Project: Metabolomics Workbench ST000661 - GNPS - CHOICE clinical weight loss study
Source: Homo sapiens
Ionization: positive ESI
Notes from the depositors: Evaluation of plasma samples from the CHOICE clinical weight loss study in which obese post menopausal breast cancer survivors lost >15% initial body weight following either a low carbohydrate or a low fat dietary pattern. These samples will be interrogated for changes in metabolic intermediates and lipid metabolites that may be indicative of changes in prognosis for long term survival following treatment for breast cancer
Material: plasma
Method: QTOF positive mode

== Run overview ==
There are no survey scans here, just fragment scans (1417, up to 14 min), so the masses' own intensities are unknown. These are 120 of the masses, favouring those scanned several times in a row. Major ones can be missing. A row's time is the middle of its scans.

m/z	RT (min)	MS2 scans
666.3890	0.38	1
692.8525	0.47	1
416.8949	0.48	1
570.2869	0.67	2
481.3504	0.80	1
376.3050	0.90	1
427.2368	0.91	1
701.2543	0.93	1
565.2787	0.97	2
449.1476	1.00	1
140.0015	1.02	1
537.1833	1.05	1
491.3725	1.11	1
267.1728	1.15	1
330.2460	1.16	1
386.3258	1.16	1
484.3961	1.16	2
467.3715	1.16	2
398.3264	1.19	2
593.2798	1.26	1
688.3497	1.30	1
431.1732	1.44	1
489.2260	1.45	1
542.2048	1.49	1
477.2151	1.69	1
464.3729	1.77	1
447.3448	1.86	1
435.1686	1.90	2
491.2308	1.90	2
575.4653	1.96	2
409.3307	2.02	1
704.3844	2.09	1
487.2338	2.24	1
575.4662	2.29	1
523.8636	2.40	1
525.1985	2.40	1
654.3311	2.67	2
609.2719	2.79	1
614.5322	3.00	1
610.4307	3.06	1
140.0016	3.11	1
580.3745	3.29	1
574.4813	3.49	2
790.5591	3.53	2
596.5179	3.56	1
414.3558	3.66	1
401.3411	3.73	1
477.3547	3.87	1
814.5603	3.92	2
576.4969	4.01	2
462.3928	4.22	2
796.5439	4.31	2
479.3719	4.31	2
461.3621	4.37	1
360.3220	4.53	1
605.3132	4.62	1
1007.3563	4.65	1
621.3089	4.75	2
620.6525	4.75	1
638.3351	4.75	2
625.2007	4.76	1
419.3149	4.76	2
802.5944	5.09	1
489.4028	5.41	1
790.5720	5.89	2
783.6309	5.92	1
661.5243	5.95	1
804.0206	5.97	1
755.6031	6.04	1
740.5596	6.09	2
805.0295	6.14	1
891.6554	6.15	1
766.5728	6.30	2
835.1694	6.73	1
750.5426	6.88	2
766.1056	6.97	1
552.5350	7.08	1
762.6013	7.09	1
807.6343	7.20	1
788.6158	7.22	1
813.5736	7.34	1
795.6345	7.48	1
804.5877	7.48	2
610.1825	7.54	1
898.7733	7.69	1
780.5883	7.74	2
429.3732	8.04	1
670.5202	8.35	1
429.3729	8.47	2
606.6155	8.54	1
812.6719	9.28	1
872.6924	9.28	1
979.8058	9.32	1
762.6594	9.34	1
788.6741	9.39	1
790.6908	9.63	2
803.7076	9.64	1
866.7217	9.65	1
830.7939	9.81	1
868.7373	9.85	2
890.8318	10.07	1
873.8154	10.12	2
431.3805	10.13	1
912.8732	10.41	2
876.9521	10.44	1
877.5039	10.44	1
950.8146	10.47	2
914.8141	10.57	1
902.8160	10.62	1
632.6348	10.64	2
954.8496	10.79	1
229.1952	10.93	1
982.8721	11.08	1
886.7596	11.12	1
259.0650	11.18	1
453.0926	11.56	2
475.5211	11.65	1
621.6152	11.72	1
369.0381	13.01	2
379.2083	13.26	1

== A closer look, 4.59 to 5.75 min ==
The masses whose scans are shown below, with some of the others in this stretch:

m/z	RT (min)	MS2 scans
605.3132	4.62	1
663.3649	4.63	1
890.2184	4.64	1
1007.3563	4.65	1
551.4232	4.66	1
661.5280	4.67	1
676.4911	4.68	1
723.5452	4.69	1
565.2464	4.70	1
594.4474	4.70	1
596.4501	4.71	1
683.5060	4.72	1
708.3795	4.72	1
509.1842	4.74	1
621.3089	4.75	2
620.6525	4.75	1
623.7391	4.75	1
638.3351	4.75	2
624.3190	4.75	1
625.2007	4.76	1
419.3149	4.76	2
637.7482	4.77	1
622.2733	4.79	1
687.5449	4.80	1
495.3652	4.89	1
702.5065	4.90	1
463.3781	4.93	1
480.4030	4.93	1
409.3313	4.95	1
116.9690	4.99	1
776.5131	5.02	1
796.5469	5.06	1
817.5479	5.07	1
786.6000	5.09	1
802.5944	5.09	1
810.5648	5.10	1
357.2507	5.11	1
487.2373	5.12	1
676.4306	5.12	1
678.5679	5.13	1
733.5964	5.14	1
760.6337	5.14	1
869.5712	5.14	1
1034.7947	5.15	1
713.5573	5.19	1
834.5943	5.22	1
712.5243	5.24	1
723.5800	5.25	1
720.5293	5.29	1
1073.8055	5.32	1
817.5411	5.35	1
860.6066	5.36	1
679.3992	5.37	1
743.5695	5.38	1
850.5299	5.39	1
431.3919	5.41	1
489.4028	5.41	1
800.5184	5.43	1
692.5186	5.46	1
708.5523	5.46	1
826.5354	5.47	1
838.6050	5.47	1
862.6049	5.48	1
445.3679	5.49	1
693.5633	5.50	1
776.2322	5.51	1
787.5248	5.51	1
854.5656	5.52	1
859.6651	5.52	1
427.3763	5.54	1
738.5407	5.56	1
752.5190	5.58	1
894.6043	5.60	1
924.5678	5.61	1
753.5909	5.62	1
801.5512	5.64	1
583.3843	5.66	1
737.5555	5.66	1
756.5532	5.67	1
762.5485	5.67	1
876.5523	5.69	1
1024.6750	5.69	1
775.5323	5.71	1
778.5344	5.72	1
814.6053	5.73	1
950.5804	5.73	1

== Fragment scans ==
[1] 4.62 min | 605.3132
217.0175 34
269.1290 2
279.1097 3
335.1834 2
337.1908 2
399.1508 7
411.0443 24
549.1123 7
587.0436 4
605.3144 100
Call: Tentatively Bis (2,4-di-tert-butylphenyl) pentaerythritol diphosphite, CC(C)(C)c1ccc(OP2OCC3(CO2)COP(Oc2ccc(C(C)(C)C)cc2C(C)(C)C)OC3)c(C(C)(C)C)c1 (C33H50O6P2, [M+H]+).

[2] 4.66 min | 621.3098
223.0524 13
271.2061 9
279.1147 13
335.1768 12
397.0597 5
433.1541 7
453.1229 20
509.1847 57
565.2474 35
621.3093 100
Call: Ion C33H51O7P2+, likely [M+H]+ of C33H50O7P2; structure open. Class: Benzene and substituted derivatives.
Fragment ions:
  223.0524 C11H12O3P+
  271.2061 C19H27O+
  279.1147 C15H20O3P+
  335.1768 C19H28O3P+
  397.0597 C17H19O7P2+
  433.1541 C19H31O7P2+ loss of C14H20
  453.1229 C21H27O7P2+ loss of C12H24
  509.1847 C25H35O7P2+ loss of C8H16
  565.2474 C29H43O7P2+ loss of C4H8
  621.3093 C33H51O7P2+ (precursor)

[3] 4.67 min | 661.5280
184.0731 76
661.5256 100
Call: sphingomyelin; SM 31:1;O2; C36H73N2O6P; [M+H]+.
Fragment ions:
  184.0731 C5H15NO4P+
  661.5256 C36H74N2O6P+ (precursor)

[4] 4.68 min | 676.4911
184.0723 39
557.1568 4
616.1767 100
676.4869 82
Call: The ion is C36H71NO8P+.

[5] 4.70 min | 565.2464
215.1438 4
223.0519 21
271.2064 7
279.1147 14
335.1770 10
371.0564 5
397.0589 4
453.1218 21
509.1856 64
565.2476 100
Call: Ion formula probably C29H43O7P2+.
Fragment ions:
  215.1438 C15H19O+
  223.0519 C11H12O3P+
  271.2064 C19H27O+
  279.1147 C15H20O3P+
  335.1770 C19H28O3P+
  397.0589 C17H19O7P2+ loss of C12H24
  453.1218 C21H27O7P2+ loss of C8H16
  509.1856 C25H35O7P2+ loss of C4H8
  565.2476 C29H43O7P2+ (precursor)

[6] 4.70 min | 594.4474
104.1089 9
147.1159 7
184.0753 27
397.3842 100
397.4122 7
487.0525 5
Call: Probably PC O-23:0, C31H64NO7P, as [M+H]+.
Fragment ions:
  147.1159 C11H15+
  184.0753 C12H10NO+
  397.3842 C29H49+

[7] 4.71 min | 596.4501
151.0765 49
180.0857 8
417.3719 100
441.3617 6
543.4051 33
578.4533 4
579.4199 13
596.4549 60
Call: Ion C34H62NO7+, likely [M+NH4]+ of C34H58O7; structure open. Class: Prenol lipids.
Ranked candidates for C34H58O7 [M+NH4]+:
  Cc1c(OC2OC(CO)C(O)C(O)C2O)cc2c(c1C)OC(C)(CCCC(C)CCCC(C)CCCC(C)C)CC2 (in silico) 8%
  Cc1c(C)c2c(c(C3OC(CO)C(O)C(O)C3O)c1O)CCC(C)(CCCC(C)CCCC(C)CCCC(C)C)O2 5%
  not listed 87%
Fragment ions:
  180.0857 C6H14NO5+
  417.3719 C28H49O2+ loss of C6H13NO5
  543.4051 C34H55O5+ loss of 2 H2O + NH3
  596.4549 C34H62NO7+ (precursor)

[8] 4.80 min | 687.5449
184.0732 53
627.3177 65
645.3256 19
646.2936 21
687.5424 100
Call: sphingomyelin; SM 33:2;O2; C38H75N2O6P; [M+H]+.
Fragment ions:
  184.0732 C5H15NO4P+
  687.5424 C38H76N2O6P+ (precursor)

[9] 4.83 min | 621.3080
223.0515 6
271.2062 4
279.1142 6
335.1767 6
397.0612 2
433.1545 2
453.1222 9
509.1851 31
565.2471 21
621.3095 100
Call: Ion C33H51O7P2+, likely [M+H]+ of C33H50O7P2; structure open. Class: Benzene and substituted derivatives.
Fragment ions:
  223.0515 C11H12O3P+
  271.2062 C19H27O+
  279.1142 C15H20O3P+
  335.1767 C19H28O3P+
  397.0612 C17H19O7P2+
  433.1545 C19H31O7P2+ loss of C14H20
  453.1222 C21H27O7P2+ loss of C12H24
  509.1851 C25H35O7P2+ loss of C8H16
  565.2471 C29H43O7P2+ loss of C4H8
  621.3095 C33H51O7P2+ (precursor)

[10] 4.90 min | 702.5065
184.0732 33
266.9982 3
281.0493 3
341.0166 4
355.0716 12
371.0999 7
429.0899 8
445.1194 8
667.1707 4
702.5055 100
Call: Level 3: PC 30:2 | C38H72NO8P | [M+H]+.
Fragment ions:
  184.0732 C5H15NO4P+
  702.5055 C38H73NO8P+ (precursor)

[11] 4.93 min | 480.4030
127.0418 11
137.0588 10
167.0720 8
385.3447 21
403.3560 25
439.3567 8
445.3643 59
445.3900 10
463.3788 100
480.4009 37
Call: Ion C29H54NO4+, likely [M+NH4]+ of C29H50O4; structure open.
Ranked candidates for C29H50O4 [M+NH4]+:
  CC1=C(CCC(C)(O)CCCC(C)CCCC(C)CCCC(C)C)C(=O)C2(C)OC2(C)C1=O 16%
  Alpha-Tocospiro A, CC(=O)C1(O)C(C)=C(C)C(=O)C12CCC(C)(CCCC(C)CCCC(C)CCCC(C)C)O2 15%
  CC1=C(C)C(=O)C2(CCC(C)(O)CCCC(C)CCCC(C)CCCC(C)C)OC2(C)C1=O 10%
  CC1=C2CCC(C)(CCCC(C)CCCC(C)CCCC(C)C)OC23OC3(C)C(C)(O)C1=O 7%
  CC(=O)C12OC(C)(CCCC(C)CCCC(C)CCCC(C)C)CCC1(O)C(=O)C(C)=C2C 5%
  not listed 47%
Fragment ions:
  137.0588 C8H9O2+
  385.3447 C27H45O+
  403.3560 C27H47O2+ loss of C2H7NO2
  445.3900 C29H51NO2+•
  463.3788 C29H51O4+ loss of NH3
  480.4009 C29H54NO4+ (precursor)

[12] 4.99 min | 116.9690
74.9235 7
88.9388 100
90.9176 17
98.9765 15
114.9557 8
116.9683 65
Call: Reads as inorganic or metal-containing ion.

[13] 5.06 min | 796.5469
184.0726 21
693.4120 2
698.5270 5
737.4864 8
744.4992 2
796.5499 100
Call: Ion C44H79NO9P+, likely [M+H]+ of C44H78NO9P; structure open. Class: Glycerophospholipids.
Fragment ions:
  184.0726 C5H15NO4P+
  698.5270 C43H73NO4P+
  744.4992 C43H71NO7P+
  796.5499 C44H79NO9P+ (precursor)

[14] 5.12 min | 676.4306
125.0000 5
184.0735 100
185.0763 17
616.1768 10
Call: [M+H]+ of PC O-30:8, C38H62NO7P (rule-based lipid annotation).
Fragment ions:
  125.0000 C2H6O4P+
  184.0735 C5H15NO4P+

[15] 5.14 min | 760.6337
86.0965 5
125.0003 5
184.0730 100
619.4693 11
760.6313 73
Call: The ion is C42H87N3O6P+.
Fragment ions:
  86.0965 C5H12N+
  125.0003 C2H6O4P+
  184.0730 C5H15NO4P+
  760.6313 C42H87N3O6P+ (precursor)

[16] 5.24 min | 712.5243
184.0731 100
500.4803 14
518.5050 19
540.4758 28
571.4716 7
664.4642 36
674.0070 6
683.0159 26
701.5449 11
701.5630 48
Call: Lipid: PC O-32:4 (C40H74NO7P, [M+H]+).
Fragment ions:
  184.0731 C5H15NO4P+
  540.4758 C36H62NO2+
  571.4716 C37H63O4+

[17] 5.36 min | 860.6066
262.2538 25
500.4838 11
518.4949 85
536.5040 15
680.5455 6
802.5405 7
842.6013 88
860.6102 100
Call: Tentatively the lipid Hex2Cer 34:2;O2 (C46H85NO13, [M+H]+).
Fragment ions:
  262.2538 C18H32N+
  500.4838 C34H62NO+
  518.4949 C34H64NO2+
  536.5040 C34H66NO3+
  680.5455 C40H74NO7+ loss of C6H12O6
  842.6013 C46H84NO12+ loss of H2O
  860.6102 C46H86NO13+ (precursor)

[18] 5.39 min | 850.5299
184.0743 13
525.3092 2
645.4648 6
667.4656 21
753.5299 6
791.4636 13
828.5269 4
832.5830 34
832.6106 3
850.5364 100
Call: Ion formula probably C48H78NNaO8P+. Class: Glycerophospholipids.
Fragment ions:
  525.3092 C30H47NaO4P+
  791.4636 C45H69NaO8P+ loss of C3H9N
  850.5364 C48H78NNaO8P+ (precursor)

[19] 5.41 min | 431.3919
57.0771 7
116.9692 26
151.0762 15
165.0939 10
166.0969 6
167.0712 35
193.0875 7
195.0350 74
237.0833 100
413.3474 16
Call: Fragments with one fitting formula: 167.0712 C9H11O3+, 166.0969 C8H12N3O+, 151.0762 C9H11O2+.

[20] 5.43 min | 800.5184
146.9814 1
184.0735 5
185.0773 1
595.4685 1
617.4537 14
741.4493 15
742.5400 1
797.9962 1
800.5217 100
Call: Tentatively the lipid PC 36:6 (C44H76NO8P, [M+Na]+).
Fragment ions:
  146.9814 C2H5NaO4P+
  741.4493 C41H67NaO8P+ loss of C3H9N
  800.5217 C44H76NNaO8P+ (precursor)

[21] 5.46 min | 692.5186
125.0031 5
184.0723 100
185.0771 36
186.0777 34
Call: PC 29:0, C37H74NO8P, [M+H]+; phosphatidylcholine by its class-specific fragments.

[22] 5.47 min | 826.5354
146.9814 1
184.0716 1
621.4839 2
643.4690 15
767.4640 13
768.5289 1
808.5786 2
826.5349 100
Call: Ion C46H78NNaO8P+, likely [M+Na]+ of C46H78NO8P; structure open. Class: Glycerophospholipids.
Fragment ions:
  146.9814 C2H5NaO4P+
  767.4640 C43H69NaO8P+ loss of C3H9N
  826.5349 C46H78NNaO8P+ (precursor)

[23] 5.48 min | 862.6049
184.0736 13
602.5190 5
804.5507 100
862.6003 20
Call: Tentatively the lipid Hex2Cer 34:2;O2 (C46H85NO13, [M+H]+). What was isolated is the M+2 isotope of that ion.

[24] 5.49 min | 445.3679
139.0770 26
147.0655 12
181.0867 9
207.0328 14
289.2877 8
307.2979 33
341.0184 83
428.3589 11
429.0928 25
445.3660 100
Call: Ion formula probably C29H49O3+. A better scan would help confirm this.

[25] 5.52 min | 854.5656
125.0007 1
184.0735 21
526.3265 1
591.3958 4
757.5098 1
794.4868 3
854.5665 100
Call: phosphatidylcholine; PC 42:10; C50H80NO8P; [M+H]+.
Fragment ions:
  125.0007 C2H6O4P+
  184.0735 C5H15NO4P+
  526.3265 C28H49NO6P+
  591.3958 C38H56O3P+
  794.4868 C47H71O8P+•
  854.5665 C50H81NO8P+ (precursor)

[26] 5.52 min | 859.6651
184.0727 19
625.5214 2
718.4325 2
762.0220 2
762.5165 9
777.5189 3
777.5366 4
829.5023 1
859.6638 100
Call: Probably SM 46:7;O2, C51H91N2O6P, as [M+H]+. A better scan would help confirm this.
Fragment ions:
  184.0727 C5H15NO4P+
  859.6638 C51H92N2O6P+ (precursor)

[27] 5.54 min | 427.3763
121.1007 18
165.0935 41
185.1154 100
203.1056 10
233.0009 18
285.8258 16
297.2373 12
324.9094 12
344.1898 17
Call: Ion formula probably C26H51O4+. Some main peaks are unassigned, so the spectrum may be mixed.

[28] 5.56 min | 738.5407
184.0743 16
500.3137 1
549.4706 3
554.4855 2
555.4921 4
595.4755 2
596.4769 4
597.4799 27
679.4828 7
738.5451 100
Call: Lipid: PC O-34:5 (C42H76NO7P, [M+H]+).
Fragment ions:
  184.0743 C5H15NO4P+
  500.3137 C26H47NO6P+
  738.5451 C42H77NO7P+ (precursor)

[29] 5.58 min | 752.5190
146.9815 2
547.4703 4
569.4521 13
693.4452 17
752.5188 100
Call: Ion C40H76NNaO8P+, likely [M+Na]+ of C40H76NO8P; structure open. Class: Glycerophospholipids.
Fragment ions:
  146.9815 C2H5NaO4P+
  693.4452 C37H67NaO8P+ loss of C3H9N
  752.5188 C40H76NNaO8P+ (precursor)

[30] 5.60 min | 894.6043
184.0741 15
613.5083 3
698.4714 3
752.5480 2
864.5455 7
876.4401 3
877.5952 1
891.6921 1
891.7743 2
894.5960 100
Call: Precursor ion composition C53H85NO8P+; no structure assigned.
Fragment ions:
  184.0741 C5H15NO4P+
  894.5960 C53H85NO8P+ (precursor)

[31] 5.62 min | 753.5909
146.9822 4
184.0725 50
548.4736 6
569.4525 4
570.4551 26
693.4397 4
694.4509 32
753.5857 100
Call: Ion C43H82N2O6P+, likely [M+H]+ of C43H81N2O6P; structure open.
Fragment ions:
  184.0725 C5H15NO4P+
  753.5857 C43H82N2O6P+ (precursor)

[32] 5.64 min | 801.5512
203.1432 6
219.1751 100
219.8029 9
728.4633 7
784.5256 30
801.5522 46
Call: Tentatively Irganox 3114, CC(C)(C)c1cc(Cn2c(=O)n(Cc3cc(C(C)(C)C)c(O)c(C(C)(C)C)c3)c(=O)n(Cc3cc(C(C)(C)C)c(O)c(C(C)(C)C)c3)c2=O)cc(C(C)(C)C)c1O (C48H69N3O6, [M+NH4]+). Class: Benzene and substituted derivatives.
Ranked candidates for C48H69N3O6 [M+NH4]+:
  Irganox 3114, CC(C)(C)c1cc(Cn2c(=O)n(Cc3cc(C(C)(C)C)c(O)c(C(C)(C)C)c3)c(=O)n(Cc3cc(C(C)(C)C)c(O)c(C(C)(C)C)c3)c2=O)cc(C(C)(C)C)c1O 66%
  not listed 34%
Fragment ions:
  203.1432 C14H19O+
  219.1751 C15H23O+
  728.4633 C44H62N3O6+ loss of C4H11N
  784.5256 C48H70N3O6+ loss of NH3
  801.5522 C48H73N4O6+ (precursor)

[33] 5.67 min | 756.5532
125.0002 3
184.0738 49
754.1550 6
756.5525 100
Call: [M+H]+ of PC 34:3, C42H78NO8P (rule-based lipid annotation).
Fragment ions:
  125.0002 C2H6O4P+
  184.0738 C5H15NO4P+
  756.5525 C42H79NO8P+ (precursor)

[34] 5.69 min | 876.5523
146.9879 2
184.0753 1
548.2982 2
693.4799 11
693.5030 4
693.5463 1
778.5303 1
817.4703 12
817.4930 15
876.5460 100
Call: Ion formula probably C50H80NNaO8P+. A better scan would help confirm this.

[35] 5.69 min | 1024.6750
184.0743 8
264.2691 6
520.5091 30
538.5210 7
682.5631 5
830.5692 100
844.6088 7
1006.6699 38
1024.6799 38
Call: Ion formula probably C52H98NO18+. This spectrum alone may not be enough to confirm it.

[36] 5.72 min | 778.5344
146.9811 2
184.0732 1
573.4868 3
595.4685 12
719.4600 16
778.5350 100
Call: Appears at about the same time as scan 33, and the two masses fit one molecule, C42H78NO8P, as [M+H]+ there and [M+Na]+ here. So this ion is probably C42H78NNaO8P+.
Fragment ions:
  146.9811 C2H5NaO4P+
  719.4600 C39H69NaO8P+ loss of C3H9N
  778.5350 C42H78NNaO8P+ (precursor)

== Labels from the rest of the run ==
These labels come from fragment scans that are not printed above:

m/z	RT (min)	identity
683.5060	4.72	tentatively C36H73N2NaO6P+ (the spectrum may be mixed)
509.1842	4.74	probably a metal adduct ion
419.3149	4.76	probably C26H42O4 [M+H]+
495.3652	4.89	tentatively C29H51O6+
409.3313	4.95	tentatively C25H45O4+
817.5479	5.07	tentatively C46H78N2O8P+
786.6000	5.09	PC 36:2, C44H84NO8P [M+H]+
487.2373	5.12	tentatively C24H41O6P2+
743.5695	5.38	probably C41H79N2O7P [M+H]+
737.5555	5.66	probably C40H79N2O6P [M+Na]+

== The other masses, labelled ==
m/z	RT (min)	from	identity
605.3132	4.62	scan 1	tentatively Bis (2,4-di-tert-butylphenyl) pentaerythritol diphosphite, C33H50O6P2 [M+H]+, usually a lab contaminant
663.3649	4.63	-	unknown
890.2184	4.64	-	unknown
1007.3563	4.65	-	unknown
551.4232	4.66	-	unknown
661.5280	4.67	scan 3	SM 31:1;O2, C36H73N2O6P [M+H]+
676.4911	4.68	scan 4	probably C36H71NO8P+
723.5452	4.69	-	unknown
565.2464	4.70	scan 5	tentatively C29H43O7P2+
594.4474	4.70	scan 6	likely PC O-23:0, C31H64NO7P [M+H]+
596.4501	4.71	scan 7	probably C34H58O7 [M+NH4]+
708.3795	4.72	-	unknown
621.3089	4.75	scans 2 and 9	probably C33H50O7P2 [M+H]+
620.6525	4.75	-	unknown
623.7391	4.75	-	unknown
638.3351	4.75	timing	probably [M+NH4]+ of the molecule that gives 621.3089 (C33H50O7P2)
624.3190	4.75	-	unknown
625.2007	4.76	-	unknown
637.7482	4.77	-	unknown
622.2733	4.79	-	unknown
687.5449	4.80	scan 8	SM 33:2;O2, C38H75N2O6P [M+H]+
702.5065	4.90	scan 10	PC 30:2, C38H72NO8P [M+H]+
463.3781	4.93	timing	probably [M+H]+ of the molecule that gives 480.4030 (C29H50O4)
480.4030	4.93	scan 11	probably C29H50O4 [M+NH4]+
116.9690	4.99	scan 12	probably an inorganic or metal-containing ion
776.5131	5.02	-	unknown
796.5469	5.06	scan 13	probably C44H78NO9P [M+H]+
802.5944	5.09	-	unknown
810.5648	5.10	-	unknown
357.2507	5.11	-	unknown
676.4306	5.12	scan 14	PC O-30:8, C38H62NO7P [M+H]+
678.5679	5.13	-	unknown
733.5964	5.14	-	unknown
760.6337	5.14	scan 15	C42H87N3O6P+
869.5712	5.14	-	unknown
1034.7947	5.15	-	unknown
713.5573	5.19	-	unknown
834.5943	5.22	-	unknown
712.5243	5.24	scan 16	PC O-32:4, C40H74NO7P [M+H]+
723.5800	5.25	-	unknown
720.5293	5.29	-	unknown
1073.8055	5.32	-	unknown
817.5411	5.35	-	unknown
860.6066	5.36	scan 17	tentatively Hex2Cer 34:2;O2, C46H85NO13 [M+H]+
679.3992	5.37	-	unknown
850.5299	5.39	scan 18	tentatively C48H78NNaO8P+
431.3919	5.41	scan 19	unknown
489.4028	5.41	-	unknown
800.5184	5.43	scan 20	tentatively PC 36:6, C44H76NO8P [M+Na]+
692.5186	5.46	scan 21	PC 29:0, C37H74NO8P [M+H]+
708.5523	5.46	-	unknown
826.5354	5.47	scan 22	probably C46H78NO8P [M+Na]+
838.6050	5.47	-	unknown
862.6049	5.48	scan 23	perhaps an isotope peak of C46H86NO13+
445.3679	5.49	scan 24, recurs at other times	tentatively C29H49O3+ (perhaps background, or a peak's tail)
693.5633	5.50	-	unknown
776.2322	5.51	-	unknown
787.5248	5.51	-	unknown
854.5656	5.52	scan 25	PC 42:10, C50H80NO8P [M+H]+
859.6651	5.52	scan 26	likely SM 46:7;O2, C51H91N2O6P [M+H]+
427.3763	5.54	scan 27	tentatively C26H51O4+ (the spectrum may be mixed)
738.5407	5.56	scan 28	PC O-34:5, C42H76NO7P [M+H]+
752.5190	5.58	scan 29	probably C40H76NO8P [M+Na]+
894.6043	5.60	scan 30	C53H85NO8P+
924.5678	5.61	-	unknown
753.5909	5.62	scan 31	probably C43H81N2O6P [M+H]+
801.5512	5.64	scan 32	tentatively Irganox 3114, C48H69N3O6 [M+NH4]+, usually a lab contaminant
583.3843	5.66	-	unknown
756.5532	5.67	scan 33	PC 34:3, C42H78NO8P [M+H]+
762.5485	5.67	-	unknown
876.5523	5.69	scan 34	tentatively C50H80NNaO8P+
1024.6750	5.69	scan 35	tentatively C52H98NO18+
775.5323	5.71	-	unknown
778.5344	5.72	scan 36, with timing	probably [M+Na]+ of the molecule that gives 756.5532 (PC 34:3)
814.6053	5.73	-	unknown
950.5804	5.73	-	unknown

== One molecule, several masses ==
- At 4.75 min, 2 masses probably come from one molecule, C33H50O7P2: 621.3089 [M+H]+ and 638.3351 [M+NH4]+.
- At 4.93 min, 2 masses probably come from one molecule, C29H50O4: 480.4030 [M+NH4]+ and 463.3781 [M+H]+.
- At 5.67 min, 2 masses probably come from one molecule, PC 34:3 (C42H78NO8P): 756.5532 [M+H]+ and 778.5344 [M+Na]+.